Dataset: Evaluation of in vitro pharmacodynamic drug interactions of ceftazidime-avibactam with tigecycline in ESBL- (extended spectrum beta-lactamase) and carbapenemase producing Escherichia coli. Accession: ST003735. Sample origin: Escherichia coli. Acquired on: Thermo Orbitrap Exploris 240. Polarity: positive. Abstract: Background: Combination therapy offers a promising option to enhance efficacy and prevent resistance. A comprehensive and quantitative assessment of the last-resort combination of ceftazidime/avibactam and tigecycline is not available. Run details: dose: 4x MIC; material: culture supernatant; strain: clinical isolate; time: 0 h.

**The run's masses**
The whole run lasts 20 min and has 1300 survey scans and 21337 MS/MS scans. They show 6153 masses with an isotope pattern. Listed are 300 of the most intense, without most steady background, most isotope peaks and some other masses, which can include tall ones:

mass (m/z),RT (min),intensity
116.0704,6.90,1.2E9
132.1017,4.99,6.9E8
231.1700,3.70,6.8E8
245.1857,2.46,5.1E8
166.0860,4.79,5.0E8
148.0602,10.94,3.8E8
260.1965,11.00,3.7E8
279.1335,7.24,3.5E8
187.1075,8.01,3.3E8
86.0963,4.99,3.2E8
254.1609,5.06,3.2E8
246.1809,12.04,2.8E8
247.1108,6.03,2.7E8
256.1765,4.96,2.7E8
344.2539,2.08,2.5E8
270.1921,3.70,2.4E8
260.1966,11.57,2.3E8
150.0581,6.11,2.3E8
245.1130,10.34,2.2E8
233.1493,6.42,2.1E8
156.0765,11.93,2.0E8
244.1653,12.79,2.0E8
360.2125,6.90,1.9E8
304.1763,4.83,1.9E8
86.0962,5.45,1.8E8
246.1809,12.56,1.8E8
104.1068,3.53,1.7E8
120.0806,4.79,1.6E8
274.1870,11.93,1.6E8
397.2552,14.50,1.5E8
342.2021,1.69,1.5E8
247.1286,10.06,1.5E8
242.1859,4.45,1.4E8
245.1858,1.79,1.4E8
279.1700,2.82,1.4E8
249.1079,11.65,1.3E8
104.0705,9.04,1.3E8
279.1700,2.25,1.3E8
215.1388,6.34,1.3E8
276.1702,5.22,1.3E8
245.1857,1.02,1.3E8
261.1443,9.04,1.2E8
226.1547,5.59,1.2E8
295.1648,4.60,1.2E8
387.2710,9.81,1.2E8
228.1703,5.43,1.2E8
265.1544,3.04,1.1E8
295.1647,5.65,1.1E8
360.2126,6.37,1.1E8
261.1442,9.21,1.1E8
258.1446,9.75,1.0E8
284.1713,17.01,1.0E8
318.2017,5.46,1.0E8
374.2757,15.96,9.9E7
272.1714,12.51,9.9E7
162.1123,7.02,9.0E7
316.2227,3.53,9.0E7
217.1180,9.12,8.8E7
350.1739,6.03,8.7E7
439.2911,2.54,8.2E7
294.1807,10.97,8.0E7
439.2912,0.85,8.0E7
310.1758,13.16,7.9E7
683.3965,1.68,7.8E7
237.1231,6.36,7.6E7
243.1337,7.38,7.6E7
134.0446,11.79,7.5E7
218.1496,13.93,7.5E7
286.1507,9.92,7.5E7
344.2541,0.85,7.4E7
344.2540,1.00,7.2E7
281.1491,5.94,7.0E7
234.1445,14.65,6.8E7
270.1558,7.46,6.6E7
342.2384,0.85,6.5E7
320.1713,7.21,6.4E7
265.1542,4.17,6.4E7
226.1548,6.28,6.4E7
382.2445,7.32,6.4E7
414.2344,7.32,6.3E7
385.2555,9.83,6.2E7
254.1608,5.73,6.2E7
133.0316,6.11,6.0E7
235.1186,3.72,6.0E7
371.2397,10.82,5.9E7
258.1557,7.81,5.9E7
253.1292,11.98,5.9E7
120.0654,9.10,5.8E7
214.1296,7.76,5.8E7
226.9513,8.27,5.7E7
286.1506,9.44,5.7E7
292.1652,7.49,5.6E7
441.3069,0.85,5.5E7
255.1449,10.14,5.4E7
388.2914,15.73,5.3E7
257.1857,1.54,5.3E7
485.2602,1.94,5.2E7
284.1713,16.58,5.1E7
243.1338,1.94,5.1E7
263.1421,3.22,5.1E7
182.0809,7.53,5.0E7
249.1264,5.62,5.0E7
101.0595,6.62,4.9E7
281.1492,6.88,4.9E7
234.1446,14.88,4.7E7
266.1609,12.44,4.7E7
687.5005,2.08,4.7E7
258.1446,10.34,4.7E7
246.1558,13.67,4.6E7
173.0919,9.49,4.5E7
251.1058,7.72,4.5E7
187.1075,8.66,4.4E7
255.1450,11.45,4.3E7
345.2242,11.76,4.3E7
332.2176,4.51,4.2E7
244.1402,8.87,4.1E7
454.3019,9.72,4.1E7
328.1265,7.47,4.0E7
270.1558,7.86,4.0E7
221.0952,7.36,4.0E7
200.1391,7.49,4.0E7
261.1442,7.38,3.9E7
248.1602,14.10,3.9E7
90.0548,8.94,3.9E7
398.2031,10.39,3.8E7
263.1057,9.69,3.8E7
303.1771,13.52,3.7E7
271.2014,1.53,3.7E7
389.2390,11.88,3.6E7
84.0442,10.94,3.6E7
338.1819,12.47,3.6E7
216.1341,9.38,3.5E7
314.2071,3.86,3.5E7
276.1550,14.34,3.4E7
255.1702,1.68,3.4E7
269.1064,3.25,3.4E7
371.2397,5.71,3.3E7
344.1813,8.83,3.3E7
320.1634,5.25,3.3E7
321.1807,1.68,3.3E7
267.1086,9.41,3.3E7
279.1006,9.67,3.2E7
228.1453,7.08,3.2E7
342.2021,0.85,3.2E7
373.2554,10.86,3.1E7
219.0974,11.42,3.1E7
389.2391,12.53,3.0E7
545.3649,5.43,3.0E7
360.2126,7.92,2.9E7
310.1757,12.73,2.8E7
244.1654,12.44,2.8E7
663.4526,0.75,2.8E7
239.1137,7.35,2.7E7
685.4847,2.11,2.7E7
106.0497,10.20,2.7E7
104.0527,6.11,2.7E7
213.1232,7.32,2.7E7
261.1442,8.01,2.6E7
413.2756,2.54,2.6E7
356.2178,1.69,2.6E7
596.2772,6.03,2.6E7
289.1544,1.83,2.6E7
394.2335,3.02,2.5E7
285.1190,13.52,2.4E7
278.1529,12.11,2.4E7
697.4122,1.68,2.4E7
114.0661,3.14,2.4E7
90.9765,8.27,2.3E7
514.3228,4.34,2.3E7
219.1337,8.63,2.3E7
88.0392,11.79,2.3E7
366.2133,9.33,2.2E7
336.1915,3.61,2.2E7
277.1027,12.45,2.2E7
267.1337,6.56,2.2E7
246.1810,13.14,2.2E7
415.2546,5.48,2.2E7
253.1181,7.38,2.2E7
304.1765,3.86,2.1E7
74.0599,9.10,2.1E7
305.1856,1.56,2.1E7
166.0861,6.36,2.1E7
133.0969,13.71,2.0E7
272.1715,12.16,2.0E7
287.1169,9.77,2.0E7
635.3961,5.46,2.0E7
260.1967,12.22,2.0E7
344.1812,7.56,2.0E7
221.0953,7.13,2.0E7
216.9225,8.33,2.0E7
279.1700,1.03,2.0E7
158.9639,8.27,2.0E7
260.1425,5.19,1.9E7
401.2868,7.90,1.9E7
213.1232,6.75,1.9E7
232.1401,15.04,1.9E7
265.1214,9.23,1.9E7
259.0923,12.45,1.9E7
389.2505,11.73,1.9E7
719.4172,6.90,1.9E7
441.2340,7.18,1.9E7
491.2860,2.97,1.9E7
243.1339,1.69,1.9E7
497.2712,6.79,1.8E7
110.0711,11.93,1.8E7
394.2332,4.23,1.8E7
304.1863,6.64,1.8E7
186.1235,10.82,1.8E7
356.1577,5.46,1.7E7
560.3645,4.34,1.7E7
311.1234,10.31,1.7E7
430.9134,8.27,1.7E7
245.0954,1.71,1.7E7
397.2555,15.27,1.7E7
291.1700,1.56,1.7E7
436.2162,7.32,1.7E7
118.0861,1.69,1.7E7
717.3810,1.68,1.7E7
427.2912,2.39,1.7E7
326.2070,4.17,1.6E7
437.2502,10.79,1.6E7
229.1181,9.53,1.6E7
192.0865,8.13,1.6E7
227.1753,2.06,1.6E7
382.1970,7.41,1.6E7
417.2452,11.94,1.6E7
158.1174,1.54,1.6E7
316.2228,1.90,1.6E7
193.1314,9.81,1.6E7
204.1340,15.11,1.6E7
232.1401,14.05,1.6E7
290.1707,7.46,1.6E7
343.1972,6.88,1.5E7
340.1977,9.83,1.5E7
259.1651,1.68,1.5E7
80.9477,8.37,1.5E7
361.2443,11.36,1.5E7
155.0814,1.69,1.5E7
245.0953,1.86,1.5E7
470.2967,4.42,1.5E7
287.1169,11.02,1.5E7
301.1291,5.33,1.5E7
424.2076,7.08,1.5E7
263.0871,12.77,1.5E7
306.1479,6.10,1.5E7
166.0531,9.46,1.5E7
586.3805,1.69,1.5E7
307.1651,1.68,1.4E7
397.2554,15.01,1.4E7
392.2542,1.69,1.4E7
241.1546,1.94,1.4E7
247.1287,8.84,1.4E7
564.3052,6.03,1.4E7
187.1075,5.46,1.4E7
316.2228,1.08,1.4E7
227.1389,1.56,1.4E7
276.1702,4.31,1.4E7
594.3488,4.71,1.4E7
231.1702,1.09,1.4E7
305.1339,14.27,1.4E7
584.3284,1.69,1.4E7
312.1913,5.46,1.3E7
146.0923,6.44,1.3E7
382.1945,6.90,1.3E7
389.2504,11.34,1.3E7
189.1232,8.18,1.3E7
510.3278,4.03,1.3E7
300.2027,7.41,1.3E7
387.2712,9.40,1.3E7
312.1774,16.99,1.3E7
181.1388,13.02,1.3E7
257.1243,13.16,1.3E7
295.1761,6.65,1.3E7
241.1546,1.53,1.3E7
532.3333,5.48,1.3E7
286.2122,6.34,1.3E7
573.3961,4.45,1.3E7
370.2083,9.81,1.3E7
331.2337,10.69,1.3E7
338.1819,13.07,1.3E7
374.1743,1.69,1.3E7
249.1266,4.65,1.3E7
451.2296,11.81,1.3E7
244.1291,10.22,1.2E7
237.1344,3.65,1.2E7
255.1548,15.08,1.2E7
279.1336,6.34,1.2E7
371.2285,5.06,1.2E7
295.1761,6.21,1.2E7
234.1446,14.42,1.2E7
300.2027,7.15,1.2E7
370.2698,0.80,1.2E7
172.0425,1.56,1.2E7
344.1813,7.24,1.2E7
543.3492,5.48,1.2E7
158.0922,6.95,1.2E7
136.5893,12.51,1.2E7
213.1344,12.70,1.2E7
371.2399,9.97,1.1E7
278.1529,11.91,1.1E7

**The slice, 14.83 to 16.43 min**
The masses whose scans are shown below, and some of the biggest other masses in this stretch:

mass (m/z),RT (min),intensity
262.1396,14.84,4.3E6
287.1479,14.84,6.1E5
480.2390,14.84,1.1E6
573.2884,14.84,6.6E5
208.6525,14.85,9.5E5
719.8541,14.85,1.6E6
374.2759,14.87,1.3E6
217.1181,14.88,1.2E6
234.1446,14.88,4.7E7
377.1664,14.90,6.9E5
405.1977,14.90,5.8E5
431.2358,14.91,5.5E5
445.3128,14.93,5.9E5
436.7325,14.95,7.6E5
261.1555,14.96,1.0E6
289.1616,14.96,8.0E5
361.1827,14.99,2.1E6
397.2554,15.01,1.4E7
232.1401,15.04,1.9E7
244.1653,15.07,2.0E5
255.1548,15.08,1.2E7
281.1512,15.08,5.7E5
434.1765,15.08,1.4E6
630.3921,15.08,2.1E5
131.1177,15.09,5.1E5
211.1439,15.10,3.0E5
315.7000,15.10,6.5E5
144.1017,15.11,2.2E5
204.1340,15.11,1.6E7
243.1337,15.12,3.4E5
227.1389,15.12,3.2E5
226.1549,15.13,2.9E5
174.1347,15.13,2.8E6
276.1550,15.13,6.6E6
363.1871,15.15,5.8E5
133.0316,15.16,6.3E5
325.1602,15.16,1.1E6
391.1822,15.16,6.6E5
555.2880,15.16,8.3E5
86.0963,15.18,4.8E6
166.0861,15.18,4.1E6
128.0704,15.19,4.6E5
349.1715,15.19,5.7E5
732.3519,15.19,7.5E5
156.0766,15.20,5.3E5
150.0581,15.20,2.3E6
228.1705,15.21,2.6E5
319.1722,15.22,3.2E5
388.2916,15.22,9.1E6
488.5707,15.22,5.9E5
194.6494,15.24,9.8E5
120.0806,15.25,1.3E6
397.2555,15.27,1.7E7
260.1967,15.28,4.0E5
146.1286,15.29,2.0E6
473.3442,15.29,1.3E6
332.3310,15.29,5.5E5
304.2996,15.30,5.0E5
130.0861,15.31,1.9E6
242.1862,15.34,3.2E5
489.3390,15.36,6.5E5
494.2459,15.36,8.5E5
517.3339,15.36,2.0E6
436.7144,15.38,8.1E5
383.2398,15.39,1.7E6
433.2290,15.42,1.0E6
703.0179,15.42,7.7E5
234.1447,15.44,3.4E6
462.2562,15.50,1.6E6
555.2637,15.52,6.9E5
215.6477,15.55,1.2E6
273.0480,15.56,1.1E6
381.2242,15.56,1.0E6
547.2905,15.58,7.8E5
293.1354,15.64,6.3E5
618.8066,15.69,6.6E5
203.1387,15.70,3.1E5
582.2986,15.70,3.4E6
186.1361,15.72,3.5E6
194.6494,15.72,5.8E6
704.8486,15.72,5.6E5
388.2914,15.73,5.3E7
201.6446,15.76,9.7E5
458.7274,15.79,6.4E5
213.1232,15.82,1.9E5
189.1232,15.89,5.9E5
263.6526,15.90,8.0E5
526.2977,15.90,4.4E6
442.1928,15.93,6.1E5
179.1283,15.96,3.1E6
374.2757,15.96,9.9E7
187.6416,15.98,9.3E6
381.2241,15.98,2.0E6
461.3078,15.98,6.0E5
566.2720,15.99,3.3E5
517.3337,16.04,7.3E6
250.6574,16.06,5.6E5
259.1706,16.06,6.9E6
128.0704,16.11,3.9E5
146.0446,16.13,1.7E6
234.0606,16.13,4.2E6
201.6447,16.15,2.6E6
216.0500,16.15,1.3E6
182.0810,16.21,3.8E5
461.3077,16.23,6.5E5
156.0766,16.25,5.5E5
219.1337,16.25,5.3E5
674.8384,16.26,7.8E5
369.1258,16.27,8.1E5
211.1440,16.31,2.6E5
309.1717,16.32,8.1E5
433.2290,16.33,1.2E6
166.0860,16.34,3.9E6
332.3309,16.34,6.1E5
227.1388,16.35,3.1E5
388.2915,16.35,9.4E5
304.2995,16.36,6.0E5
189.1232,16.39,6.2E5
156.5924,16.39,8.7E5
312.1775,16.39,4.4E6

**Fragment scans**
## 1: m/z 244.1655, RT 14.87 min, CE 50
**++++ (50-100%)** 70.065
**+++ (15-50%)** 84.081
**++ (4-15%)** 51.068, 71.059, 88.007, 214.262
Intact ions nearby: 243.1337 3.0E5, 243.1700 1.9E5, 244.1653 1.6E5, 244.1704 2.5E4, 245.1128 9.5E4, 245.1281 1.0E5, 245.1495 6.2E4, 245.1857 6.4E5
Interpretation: C11H22N3O3+; most likely C11H21N3O3 as [M+H]+. No structure assigned. (p = 0.78). Likely class: Carboxylic acids and derivatives.
Structure candidates for C11H21N3O3 [M+H]+, most likely first:
  10% prolyllysine, NCCCCC(NC(=O)C1CCCN1)C(=O)O
  90% other

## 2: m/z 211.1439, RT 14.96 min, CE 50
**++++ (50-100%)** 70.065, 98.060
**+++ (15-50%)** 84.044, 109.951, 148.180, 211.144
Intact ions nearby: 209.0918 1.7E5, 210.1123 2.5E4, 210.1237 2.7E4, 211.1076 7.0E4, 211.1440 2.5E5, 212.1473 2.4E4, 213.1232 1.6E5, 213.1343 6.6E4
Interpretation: [M+H]+ of C11H18N2O2; a weak lead is Cyclo(proline-leucine), CC(C)CC1NC(=O)C2CCCN2C1=O or something close to it. (p = 0.53). Likely class: Carboxylic acids and derivatives.
Structure candidates for C11H18N2O2 [M+H]+, most likely first:
  48% Cyclo(proline-leucine), CC(C)CC1NC(=O)C2CCCN2C1=O
  52% other

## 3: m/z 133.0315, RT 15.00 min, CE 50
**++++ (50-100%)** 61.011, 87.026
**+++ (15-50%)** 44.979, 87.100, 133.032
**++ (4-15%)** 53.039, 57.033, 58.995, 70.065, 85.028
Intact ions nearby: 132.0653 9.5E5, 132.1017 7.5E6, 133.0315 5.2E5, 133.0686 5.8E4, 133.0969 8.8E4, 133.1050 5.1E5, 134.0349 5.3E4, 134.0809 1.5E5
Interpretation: Precursor loses CH2O2 to 87.026. C5H9O2S+; most likely C5H8O2S as [M+H]+. No structure assigned. (p = 0.73) The spectrum may be mixed.
Structure candidates for C5H8O2S [M+H]+, most likely first:
  19% 3-methylsulfanyloxolan-2-one, CSC1CCOC1=O
  81% other

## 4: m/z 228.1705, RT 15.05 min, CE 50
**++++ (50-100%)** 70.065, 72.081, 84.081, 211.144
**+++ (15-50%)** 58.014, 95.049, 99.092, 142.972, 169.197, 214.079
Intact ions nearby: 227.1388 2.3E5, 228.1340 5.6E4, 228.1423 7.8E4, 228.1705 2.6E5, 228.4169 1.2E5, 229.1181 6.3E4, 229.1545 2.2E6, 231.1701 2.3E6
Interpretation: Precursor loses NH3 to 211.144. Ion formula probably C11H22N3O2+. (p = 0.73) The spectrum may be mixed.

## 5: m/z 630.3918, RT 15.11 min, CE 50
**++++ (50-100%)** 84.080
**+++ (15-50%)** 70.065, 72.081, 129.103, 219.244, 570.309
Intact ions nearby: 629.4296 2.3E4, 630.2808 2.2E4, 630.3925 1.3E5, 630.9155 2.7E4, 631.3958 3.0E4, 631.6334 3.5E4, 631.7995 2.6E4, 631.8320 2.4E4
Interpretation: Fragments with one fitting formula: 84.080 C5H10N+, 72.081 C4H10N+, 70.065 C4H8N+. Possible markers: 84.080 (lysine or pipecolate immonium), 70.065 (proline immonium). Candidate ion formulas, none certain: C36H57NO6P+ 0.10.

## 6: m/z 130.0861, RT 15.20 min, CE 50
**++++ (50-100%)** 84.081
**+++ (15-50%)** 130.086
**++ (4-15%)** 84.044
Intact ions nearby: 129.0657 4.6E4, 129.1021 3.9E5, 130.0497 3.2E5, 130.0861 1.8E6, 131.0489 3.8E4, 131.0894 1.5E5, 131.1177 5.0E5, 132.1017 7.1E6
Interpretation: Composition C6H12NO2+; not identified further. (p = 1.00) Likely class: Carboxylic acids and derivatives.

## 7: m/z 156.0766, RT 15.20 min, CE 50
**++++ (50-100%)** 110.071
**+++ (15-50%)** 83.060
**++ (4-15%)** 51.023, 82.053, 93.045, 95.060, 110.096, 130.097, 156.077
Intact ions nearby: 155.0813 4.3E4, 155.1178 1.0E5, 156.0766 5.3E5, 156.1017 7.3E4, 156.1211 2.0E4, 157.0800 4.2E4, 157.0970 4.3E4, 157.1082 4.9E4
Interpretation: C6H9N3O2, seen as [M+H]+. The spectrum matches histidine, NC(Cc1cnc[nH]1)C(=O)O (MSI level 2). (Organic acids and derivatives > Carboxylic acids and derivatives)

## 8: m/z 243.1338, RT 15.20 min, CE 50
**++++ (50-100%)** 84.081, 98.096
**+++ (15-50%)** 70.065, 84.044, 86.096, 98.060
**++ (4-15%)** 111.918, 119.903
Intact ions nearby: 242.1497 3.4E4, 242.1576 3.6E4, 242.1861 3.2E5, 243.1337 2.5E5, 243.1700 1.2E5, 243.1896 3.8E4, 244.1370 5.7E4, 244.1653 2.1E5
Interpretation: Composition C11H19N2O4+; not identified further. (p = 0.99)

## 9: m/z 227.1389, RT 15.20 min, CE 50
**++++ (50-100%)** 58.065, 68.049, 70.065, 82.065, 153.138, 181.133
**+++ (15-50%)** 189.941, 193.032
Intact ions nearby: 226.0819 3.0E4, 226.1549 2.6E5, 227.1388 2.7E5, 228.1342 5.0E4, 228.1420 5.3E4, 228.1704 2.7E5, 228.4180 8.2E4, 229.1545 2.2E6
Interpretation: C11H19N2O3+; most likely C11H18N2O3 as [M+H]+. No structure assigned. (p = 0.90) Likely class: Carboxylic acids and derivatives.

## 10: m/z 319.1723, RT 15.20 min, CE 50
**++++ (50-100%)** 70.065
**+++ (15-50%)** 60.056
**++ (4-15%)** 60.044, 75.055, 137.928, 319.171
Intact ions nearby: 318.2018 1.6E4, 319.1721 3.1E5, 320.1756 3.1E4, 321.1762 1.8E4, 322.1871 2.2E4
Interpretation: C11H23N6O5+; most likely C11H22N6O5 as [M+H]+. No structure assigned. (p = 0.92). Likely class: Polypeptides. This scan alone may not settle the call.
Structure candidates for C11H22N6O5 [M+H]+, most likely first:
  37% Arg-Ser-Gly, NC(N)=NCCCC(N)C(=O)NC(CO)C(=O)NCC(=O)O
  6% Ser-Arg-Gly, NC(N)=NCCCC(NC(=O)C(N)CO)C(=O)NCC(=O)O
  57% other

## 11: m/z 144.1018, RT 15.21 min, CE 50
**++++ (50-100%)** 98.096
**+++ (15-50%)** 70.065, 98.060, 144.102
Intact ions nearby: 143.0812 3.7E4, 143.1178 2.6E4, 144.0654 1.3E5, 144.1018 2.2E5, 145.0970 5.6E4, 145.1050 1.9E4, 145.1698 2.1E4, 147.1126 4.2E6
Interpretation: Composition C7H14NO2+; not identified further. (p = 1.00)

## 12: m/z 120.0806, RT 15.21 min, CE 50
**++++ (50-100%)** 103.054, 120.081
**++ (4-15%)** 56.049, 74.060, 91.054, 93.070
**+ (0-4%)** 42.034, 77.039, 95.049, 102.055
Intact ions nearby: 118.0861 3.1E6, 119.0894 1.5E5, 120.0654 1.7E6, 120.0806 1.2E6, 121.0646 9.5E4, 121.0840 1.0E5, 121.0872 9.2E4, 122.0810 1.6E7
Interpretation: Composition C8H10N+; not identified further. May be an in-source fragment. (p = 1.00)

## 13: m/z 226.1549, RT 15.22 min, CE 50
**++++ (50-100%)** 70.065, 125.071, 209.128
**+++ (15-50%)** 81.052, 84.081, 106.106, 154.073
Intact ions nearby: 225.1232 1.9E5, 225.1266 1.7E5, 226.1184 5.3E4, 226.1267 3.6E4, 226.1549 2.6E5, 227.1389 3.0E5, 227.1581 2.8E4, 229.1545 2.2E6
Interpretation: C11H20N3O2+; most likely C11H19N3O2 as [M+H]+. No structure assigned. (p = 0.81) Likely class: Carboxylic acids and derivatives.

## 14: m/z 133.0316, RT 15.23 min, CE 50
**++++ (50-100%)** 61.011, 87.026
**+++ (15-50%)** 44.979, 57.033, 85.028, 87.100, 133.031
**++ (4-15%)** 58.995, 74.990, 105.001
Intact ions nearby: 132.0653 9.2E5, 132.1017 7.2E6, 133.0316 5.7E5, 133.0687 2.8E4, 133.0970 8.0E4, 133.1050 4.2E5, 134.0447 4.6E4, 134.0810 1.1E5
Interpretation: Composition C5H9O2S+; not identified further. (p = 1.00)

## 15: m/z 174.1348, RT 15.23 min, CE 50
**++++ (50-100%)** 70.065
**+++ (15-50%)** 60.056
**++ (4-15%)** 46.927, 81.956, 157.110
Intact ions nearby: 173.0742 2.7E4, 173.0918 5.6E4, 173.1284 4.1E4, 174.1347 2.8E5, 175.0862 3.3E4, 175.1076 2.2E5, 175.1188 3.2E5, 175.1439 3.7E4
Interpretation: C6H16N5O+; most likely C6H15N5O as [M+H]+. No structure assigned. (p = 0.91).
Structure candidates for C6H15N5O [M+H]+, most likely first:
  47% 2-amino-5-carbamimidamidopentanimidic acid, N=C(N)NCCCC(N)C(N)=O
  3% 1-(4-aminobutyl)-3-(diaminomethylidene)urea, NCCCCNC(=O)N=C(N)N
  3% 2-[(4S)-4-hydrazinyl-5-oxopentyl]guanidine, NNC(C=O)CCCN=C(N)N
  47% other

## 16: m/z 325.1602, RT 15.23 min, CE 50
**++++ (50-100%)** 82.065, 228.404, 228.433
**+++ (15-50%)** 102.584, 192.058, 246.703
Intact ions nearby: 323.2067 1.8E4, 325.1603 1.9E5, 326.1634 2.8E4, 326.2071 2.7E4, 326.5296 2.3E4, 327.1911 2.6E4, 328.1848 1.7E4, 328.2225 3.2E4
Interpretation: Composition C12H25N2O8+; not identified further. This scan alone may not settle the call. Some main peaks are unassigned, so the spectrum may be mixed.

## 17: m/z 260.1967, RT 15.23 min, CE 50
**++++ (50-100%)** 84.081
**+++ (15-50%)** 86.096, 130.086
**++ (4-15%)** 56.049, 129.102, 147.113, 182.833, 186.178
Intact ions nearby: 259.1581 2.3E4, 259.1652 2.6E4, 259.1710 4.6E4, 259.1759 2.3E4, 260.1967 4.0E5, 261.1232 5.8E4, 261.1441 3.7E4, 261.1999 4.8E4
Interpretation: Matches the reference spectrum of H-Lys-Leu-OH. Formula C12H25N3O3, ion [M+H]+, structure CC(C)CC(NC(=O)C(N)CCCCN)C(=O)O. The spectrum does not separate it from Lysyl-Isoleucine (CCC(C)C(NC(=O)C(N)CCCCN)C(=O)O). Class: Organic acids and derivatives > Carboxylic acids and derivatives.

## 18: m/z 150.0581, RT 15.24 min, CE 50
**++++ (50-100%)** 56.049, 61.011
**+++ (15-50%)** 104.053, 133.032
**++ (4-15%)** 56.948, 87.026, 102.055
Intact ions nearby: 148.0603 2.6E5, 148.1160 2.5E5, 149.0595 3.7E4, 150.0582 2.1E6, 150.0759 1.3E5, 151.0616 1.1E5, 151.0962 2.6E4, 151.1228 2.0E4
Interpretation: Putatively Methionine (C5H11NO2S, [M+H]+): CSCCC(N)C(=O)O. Class: Organic acids and derivatives / Carboxylic acids and derivatives.

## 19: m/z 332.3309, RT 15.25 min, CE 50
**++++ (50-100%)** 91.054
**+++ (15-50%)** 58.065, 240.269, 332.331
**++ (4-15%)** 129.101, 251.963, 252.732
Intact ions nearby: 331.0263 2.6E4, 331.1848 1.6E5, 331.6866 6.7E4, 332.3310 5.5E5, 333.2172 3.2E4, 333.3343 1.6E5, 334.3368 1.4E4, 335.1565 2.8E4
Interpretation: Benzyl-dimethyl-tetradecylammonium, CCCCCCCCCCCCCC[N+](C)(C)Cc1ccccc1 or a close isomer (C23H42N, [M]+). (p = 0.95) Likely class: Benzene and substituted derivatives.

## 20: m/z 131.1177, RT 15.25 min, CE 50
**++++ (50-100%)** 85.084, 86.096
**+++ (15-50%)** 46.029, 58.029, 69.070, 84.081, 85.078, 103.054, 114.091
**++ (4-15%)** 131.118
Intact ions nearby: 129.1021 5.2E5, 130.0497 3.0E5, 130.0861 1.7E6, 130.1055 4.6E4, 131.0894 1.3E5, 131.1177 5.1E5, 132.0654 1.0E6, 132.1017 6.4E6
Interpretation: C6H15N2O+; most likely C6H14N2O as [M+H]+. No structure assigned. (p = 0.95). Likely class: Carboxylic acids and derivatives.
Structure candidates for C6H14N2O [M+H]+, most likely first:
  45% N-(5-aminopentyl)formamide, NCCCCCNC=O
  55% other

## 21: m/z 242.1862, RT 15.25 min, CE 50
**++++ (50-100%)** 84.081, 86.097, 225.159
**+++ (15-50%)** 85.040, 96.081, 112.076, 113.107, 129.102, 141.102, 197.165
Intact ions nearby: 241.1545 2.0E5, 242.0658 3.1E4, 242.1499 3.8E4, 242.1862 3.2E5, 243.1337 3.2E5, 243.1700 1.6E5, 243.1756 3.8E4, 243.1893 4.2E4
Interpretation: C12H24N3O2+; most likely C12H23N3O2 as [M+H]+. No structure assigned. (p = 0.73).
Structure candidates for C12H23N3O2 [M+H]+, most likely first:
  23% 3-(4-aminobutyl)-6-(2-methylpropyl)piperazine-2,5-dione, CC(C)CC1NC(=O)C(CCCCN)NC1=O
  4% 3-(4-aminobutyl)-6-[(2S)-butan-2-yl]piperazine-2,5-dione, CCC(C)C1NC(=O)C(CCCCN)NC1=O (in silico)
  73% other

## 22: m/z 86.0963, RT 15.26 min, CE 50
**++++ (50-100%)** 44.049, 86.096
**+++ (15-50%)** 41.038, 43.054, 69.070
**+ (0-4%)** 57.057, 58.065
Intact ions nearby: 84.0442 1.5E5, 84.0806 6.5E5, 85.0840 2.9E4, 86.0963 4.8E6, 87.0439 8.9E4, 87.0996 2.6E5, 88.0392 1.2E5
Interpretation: Composition C5H12N+; not identified further. (p = 1.00)

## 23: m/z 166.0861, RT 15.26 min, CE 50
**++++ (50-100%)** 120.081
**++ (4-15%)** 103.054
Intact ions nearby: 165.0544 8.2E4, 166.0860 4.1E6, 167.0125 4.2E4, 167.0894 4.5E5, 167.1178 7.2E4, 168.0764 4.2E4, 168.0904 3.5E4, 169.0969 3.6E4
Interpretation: C9H11NO2, seen as [M+H]+. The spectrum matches Phenylalanine, NC(Cc1ccccc1)C(=O)O (MSI level 2). (Carboxylic acids and derivatives)

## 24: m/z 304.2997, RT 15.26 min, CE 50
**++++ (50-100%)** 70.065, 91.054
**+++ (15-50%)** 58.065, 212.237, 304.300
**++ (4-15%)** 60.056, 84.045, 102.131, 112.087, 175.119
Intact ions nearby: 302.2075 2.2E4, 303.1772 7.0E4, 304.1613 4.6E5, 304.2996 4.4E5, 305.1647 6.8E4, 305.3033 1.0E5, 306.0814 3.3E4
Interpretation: Benzododecinium, CCCCCCCCCCCC[N+](C)(C)Cc1ccccc1 or a close isomer (C21H38N, [M]+). (p = 0.92) Likely class: Benzene and substituted derivatives.

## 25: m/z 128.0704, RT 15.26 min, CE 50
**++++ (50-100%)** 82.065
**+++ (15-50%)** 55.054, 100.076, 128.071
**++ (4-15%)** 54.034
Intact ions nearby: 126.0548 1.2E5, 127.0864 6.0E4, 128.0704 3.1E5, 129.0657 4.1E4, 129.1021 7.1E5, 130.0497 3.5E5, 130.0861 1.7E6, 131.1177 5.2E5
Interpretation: Composition C6H10NO2+; not identified further. (p = 1.00).
Structure candidates, most likely first:
  31% O=C(O)C1=NCCCC1 as [M+H]+
  7% Isoguvacine, O=C(O)C1=CCNCC1 as [M+H]+
  4% O=C(O)C1CCC(O)CN1 as [M+H-H2O]+
  4% 4-Methylene-proline, C=C1CNC(C(=O)O)C1 as [M+H]+
  54% other

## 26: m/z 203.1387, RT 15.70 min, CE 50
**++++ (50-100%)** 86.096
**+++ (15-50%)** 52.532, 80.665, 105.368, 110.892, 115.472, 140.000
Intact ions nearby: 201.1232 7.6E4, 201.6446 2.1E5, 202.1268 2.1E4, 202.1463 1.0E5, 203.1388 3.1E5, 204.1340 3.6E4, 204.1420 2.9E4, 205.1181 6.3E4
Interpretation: Ion formula probably C9H19N2O3+. Some main peaks are unassigned, so the spectrum may be mixed.

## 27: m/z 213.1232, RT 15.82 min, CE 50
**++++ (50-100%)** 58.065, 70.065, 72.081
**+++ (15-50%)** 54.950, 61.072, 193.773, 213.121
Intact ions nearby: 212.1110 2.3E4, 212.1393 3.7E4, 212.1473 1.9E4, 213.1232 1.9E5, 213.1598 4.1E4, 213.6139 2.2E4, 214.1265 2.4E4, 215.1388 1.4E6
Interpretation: Composition C10H17N2O3+; not identified further. (p = 1.00)

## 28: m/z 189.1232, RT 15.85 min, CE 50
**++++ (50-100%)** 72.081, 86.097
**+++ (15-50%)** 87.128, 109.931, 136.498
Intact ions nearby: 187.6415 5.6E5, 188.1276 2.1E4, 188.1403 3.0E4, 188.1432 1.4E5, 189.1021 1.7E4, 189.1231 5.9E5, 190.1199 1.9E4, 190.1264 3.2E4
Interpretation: Composition C8H17N2O3+; not identified further. (p = 0.99) Likely class: Carboxylic acids and derivatives. May be an in-source fragment.

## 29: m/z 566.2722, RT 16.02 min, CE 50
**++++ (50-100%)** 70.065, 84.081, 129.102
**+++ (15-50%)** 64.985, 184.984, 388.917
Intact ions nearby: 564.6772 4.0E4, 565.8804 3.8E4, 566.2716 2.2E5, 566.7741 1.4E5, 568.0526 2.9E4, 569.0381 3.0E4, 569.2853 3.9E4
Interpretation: Fragments with one fitting formula: 129.102 C6H13N2O+, 84.081 C5H10N+, 70.065 C4H8N+. Possible markers: 84.081 (lysine or pipecolate immonium), 70.065 (proline immonium).

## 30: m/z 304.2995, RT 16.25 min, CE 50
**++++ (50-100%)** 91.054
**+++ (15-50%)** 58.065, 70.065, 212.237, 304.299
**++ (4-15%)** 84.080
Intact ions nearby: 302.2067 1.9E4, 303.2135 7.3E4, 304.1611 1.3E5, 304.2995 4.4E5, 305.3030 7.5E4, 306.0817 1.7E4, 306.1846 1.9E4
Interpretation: Composition C21H38N+; not identified further. (p = 1.00) Likely class: Benzene and substituted derivatives.

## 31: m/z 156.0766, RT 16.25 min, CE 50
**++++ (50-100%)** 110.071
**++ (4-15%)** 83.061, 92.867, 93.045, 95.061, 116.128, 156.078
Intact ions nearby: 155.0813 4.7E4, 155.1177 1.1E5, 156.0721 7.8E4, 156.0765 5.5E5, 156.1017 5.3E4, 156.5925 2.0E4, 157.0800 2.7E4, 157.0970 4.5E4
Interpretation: Composition C6H10N3O2+; not identified further. (p = 1.00) Likely class: Carboxylic acids and derivatives. May be an in-source fragment.

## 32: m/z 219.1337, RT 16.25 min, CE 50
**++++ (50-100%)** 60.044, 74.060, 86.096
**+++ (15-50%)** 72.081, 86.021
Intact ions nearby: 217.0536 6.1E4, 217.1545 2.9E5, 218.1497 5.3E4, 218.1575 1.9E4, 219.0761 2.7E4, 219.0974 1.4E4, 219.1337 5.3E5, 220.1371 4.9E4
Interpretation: Composition C9H19N2O4+; not identified further. (p = 1.00) Likely class: Carboxylic acids and derivatives.

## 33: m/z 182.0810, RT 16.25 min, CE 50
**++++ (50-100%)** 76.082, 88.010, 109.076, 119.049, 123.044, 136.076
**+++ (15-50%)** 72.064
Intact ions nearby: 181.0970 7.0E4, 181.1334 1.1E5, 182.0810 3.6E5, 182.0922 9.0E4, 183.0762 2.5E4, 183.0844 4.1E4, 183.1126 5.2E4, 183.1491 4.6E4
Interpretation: C9H12NO3+; most likely C9H11NO3 as [M+H]+. No structure assigned. (p = 0.96)

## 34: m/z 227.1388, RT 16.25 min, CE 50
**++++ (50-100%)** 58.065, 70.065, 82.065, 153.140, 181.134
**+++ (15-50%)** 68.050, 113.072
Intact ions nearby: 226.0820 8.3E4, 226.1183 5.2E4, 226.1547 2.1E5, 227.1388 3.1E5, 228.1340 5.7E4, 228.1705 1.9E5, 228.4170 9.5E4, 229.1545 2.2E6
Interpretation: C11H19N2O3+; most likely C11H18N2O3 as [M+H]+. No structure assigned. (p = 0.95). Likely class: Carboxylic acids and derivatives.
Structure candidates for C11H18N2O3 [M+H]+, most likely first:
  12% cyclo(L-Leu-L-4-Hyp), CC(C)CC1NC(=O)C2CC(O)CN2C1=O
  10% CC(C)CC1NC(=O)C2C(O)CCN2C1=O
  7% CCC(C)C1NC(=O)C2C(O)CCN2C1=O
  4% CCC(C)C1NC(=O)C2CCC(O)N2C1=O
  4% Staphyloamide A, CCC(C)C1NC(=O)C2(O)CCCN2C1=O
  63% other

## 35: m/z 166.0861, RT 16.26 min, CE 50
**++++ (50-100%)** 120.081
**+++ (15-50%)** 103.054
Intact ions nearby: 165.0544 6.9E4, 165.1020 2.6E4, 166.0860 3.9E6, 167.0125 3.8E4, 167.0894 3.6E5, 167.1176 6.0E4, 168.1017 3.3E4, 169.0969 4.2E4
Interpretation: C9H11NO2, seen as [M+H]+. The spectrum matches Phenylalanine, NC(Cc1ccccc1)C(=O)O (MSI level 2). Compound class: Organic acids and derivatives / Carboxylic acids and derivatives.

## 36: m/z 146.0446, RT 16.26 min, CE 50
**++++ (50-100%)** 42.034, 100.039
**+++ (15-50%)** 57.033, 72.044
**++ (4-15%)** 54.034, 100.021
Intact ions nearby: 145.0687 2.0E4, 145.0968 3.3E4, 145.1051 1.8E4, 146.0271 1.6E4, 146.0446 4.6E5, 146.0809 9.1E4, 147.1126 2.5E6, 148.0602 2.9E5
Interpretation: Composition C5H8NO4+; not identified further. (p = 1.00) Likely class: Carboxylic acids and derivatives.

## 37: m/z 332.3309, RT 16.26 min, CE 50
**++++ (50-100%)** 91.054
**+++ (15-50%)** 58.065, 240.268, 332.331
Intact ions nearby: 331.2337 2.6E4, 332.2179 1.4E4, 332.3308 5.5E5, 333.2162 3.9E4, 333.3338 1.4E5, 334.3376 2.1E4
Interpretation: Benzyl-dimethyl-tetradecylammonium, CCCCCCCCCCCCCC[N+](C)(C)Cc1ccccc1 or a close isomer (C23H42N, [M]+). (p = 0.97) Likely class: Benzene and substituted derivatives.

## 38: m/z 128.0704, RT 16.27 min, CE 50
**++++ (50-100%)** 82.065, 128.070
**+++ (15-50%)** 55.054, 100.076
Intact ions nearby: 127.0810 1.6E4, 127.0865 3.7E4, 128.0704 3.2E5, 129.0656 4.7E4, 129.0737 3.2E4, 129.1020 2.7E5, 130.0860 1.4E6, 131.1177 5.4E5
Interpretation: Composition C6H10NO2+; not identified further. (p = 1.00).
Structure candidates, most likely first:
  31% O=C(O)C1=NCCCC1 as [M+H]+
  7% Isoguvacine, O=C(O)C1=CCNCC1 as [M+H]+
  4% O=C(O)C1CCC(O)CN1 as [M+H-H2O]+
  4% 4-Methylene-proline, C=C1CNC(C(=O)O)C1 as [M+H]+
  54% other

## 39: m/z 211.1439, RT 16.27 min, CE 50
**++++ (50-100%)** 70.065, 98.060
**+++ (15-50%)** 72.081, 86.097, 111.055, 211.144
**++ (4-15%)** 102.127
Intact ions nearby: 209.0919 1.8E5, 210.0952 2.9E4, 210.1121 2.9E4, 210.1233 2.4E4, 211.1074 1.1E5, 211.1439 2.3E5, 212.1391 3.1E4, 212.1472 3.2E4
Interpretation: Composition C11H19N2O2+; not identified further. (p = 1.00) Likely class: Carboxylic acids and derivatives.

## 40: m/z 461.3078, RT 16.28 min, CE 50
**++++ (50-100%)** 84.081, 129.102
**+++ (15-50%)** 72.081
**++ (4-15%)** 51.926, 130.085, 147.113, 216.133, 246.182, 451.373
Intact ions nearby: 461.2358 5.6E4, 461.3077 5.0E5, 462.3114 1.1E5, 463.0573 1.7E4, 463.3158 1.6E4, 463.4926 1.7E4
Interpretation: C20H41N6O6+; most likely C20H40N6O6 as [M+H]+. No structure assigned. (p = 0.99). Likely class: Polypeptides.
Structure candidates for C20H40N6O6 [M+H]+, most likely first:
  19% CC(C)C(NC(=O)C(CCCCN)NC(=O)C(N)CO)C(=O)NC(CCCCN)C(=O)O (in silico)
  81% other

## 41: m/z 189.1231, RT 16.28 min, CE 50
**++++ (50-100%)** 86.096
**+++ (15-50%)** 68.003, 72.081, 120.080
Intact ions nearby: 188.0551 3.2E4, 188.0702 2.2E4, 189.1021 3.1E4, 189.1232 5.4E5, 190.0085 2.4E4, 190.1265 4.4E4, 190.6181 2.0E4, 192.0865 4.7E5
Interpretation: Composition C8H17N2O3+; not identified further. (p = 1.00) Likely class: Carboxylic acids and derivatives. May be an in-source fragment.

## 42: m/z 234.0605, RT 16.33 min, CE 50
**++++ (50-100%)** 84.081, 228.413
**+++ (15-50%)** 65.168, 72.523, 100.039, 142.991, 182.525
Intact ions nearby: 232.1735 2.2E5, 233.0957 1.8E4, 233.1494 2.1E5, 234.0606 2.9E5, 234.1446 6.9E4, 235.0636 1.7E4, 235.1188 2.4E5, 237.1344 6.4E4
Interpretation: Ion formula probably C8H12NO7+. This scan alone may not settle the call. Some main peaks are unassigned, so the spectrum may be mixed.

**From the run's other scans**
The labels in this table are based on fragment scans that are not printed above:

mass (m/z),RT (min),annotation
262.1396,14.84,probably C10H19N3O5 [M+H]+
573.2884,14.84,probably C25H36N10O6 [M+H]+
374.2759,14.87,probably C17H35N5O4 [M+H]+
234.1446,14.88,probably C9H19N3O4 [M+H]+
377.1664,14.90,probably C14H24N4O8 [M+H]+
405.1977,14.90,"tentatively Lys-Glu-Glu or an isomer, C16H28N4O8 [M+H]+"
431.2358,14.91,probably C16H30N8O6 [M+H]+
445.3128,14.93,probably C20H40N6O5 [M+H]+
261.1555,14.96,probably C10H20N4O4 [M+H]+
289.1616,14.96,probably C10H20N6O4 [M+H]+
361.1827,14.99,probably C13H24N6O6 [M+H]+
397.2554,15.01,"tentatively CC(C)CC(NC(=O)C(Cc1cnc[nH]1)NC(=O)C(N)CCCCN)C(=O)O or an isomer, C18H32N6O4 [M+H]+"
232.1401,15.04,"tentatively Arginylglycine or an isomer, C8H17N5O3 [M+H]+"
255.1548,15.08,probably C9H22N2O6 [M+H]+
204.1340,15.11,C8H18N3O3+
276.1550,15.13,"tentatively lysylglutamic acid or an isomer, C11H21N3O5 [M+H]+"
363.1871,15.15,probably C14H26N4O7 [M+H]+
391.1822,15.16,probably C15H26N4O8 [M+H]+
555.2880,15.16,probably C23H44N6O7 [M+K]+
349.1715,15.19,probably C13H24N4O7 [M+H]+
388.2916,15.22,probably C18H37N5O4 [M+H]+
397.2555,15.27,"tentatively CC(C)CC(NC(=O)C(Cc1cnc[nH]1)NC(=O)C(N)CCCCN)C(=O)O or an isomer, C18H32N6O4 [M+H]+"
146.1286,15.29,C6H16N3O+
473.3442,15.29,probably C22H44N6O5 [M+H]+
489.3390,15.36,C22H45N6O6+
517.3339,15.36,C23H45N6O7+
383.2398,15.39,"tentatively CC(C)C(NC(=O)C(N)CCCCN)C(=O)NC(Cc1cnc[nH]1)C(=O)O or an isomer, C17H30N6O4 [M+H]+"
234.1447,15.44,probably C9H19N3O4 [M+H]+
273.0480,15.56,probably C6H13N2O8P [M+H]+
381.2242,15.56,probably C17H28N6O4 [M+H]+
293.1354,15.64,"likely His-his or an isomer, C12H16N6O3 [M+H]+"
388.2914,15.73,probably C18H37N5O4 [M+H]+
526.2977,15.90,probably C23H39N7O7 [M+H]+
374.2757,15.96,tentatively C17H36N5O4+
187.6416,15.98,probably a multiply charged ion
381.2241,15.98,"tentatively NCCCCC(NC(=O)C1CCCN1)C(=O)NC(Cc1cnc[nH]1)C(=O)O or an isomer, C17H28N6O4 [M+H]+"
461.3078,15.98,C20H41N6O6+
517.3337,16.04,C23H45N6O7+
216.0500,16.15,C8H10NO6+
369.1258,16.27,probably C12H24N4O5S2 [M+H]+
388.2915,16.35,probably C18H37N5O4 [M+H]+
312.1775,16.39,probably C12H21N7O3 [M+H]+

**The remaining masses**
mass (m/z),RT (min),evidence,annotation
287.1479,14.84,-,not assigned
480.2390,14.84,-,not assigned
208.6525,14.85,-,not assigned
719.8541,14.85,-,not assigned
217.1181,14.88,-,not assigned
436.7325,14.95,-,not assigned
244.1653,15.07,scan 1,probably C11H21N3O3 [M+H]+
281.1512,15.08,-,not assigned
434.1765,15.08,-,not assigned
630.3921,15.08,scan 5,not assigned
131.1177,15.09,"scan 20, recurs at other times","probably C6H14N2O [M+H]+ (perhaps background, or a peak's tail)"
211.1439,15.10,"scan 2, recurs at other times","tentatively Cyclo(proline-leucine) or an isomer, C11H18N2O2 [M+H]+ (perhaps background, or a peak's tail)"
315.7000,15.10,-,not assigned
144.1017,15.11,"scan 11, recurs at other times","C7H14NO2+ (perhaps background, or a peak's tail)"
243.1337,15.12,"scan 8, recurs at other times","C11H19N2O4+ (perhaps background, or a peak's tail)"
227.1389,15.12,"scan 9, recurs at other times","probably C11H18N2O3 [M+H]+ (perhaps background, or a peak's tail)"
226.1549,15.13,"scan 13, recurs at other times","probably C11H19N3O2 [M+H]+ (perhaps background, or a peak's tail)"
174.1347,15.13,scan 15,probably C6H15N5O [M+H]+
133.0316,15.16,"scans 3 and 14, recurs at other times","probably C5H8O2S [M+H]+ (the spectrum may be mixed) (perhaps background, or a peak's tail)"
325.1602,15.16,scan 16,probably C12H25N2O8+ (the spectrum may be mixed)
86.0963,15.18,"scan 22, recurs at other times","C5H12N+ (perhaps background, or a peak's tail)"
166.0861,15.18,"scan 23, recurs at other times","putatively Phenylalanine, C9H11NO2 [M+H]+ (perhaps background, or a peak's tail)"
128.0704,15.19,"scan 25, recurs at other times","C6H10NO2+ (perhaps background, or a peak's tail)"
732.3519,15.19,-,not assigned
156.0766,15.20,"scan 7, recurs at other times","putatively histidine, C6H9N3O2 [M+H]+ (perhaps background, or a peak's tail)"
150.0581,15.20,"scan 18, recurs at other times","putatively Methionine, C5H11NO2S [M+H]+ (perhaps background, or a peak's tail)"
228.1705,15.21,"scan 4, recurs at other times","tentatively C11H22N3O2+ (the spectrum may be mixed) (perhaps background, or a peak's tail)"
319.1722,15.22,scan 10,probably C11H22N6O5 [M+H]+
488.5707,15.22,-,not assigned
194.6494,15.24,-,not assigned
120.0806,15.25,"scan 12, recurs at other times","C8H10N+ (perhaps background, or a peak's tail)"
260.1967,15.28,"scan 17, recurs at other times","putatively H-Lys-Leu-OH or an isomer, C12H25N3O3 [M+H]+ (perhaps background, or a peak's tail)"
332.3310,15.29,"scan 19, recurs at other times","Benzyl-dimethyl-tetradecylammonium or an isomer, C23H42N [M]+, usually a lab contaminant (perhaps background, or a peak's tail)"
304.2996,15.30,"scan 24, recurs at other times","Benzododecinium or an isomer, C21H38N [M]+, usually a lab contaminant (perhaps background, or a peak's tail)"
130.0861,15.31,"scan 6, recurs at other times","C6H12NO2+ (perhaps background, or a peak's tail)"
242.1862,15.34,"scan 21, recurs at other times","probably C12H23N3O2 [M+H]+ (perhaps background, or a peak's tail)"
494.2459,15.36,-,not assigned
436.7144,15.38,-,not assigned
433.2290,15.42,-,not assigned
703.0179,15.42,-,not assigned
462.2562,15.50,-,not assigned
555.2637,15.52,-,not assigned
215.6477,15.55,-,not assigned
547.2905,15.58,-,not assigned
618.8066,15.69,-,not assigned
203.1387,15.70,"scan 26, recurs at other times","tentatively C9H19N2O3+ (the spectrum may be mixed) (perhaps background, or a peak's tail)"
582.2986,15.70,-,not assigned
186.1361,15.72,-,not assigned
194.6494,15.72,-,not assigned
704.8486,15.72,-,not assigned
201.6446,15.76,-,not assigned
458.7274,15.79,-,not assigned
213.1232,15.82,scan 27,C10H17N2O3+
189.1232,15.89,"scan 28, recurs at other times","C8H17N2O3+ (perhaps background, or a peak's tail)"
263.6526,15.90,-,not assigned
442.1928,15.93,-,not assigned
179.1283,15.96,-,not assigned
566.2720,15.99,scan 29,not assigned
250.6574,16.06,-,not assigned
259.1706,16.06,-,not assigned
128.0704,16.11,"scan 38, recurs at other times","C6H10NO2+ (perhaps background, or a peak's tail)"
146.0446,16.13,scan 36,C5H8NO4+
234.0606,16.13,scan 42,tentatively C8H12NO7+ (the spectrum may be mixed)
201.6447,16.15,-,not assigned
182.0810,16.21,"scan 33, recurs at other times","probably C9H11NO3 [M+H]+ (perhaps background, or a peak's tail)"
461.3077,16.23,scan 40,probably C20H40N6O6 [M+H]+
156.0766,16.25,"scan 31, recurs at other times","C6H10N3O2+ (perhaps background, or a peak's tail)"
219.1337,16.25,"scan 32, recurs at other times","C9H19N2O4+ (perhaps background, or a peak's tail)"
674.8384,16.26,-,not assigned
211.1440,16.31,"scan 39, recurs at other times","C11H19N2O2+ (perhaps background, or a peak's tail)"
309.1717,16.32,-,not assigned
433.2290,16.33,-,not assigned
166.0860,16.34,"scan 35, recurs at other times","putatively Phenylalanine, C9H11NO2 [M+H]+ (perhaps background, or a peak's tail)"
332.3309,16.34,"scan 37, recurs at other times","Benzyl-dimethyl-tetradecylammonium or an isomer, C23H42N [M]+, usually a lab contaminant (perhaps background, or a peak's tail)"
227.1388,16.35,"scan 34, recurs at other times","probably C11H18N2O3 [M+H]+ (perhaps background, or a peak's tail)"
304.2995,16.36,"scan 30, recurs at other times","C21H38N+ (perhaps background, or a peak's tail)"
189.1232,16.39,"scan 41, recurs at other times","C8H17N2O3+ (perhaps background, or a peak's tail)"
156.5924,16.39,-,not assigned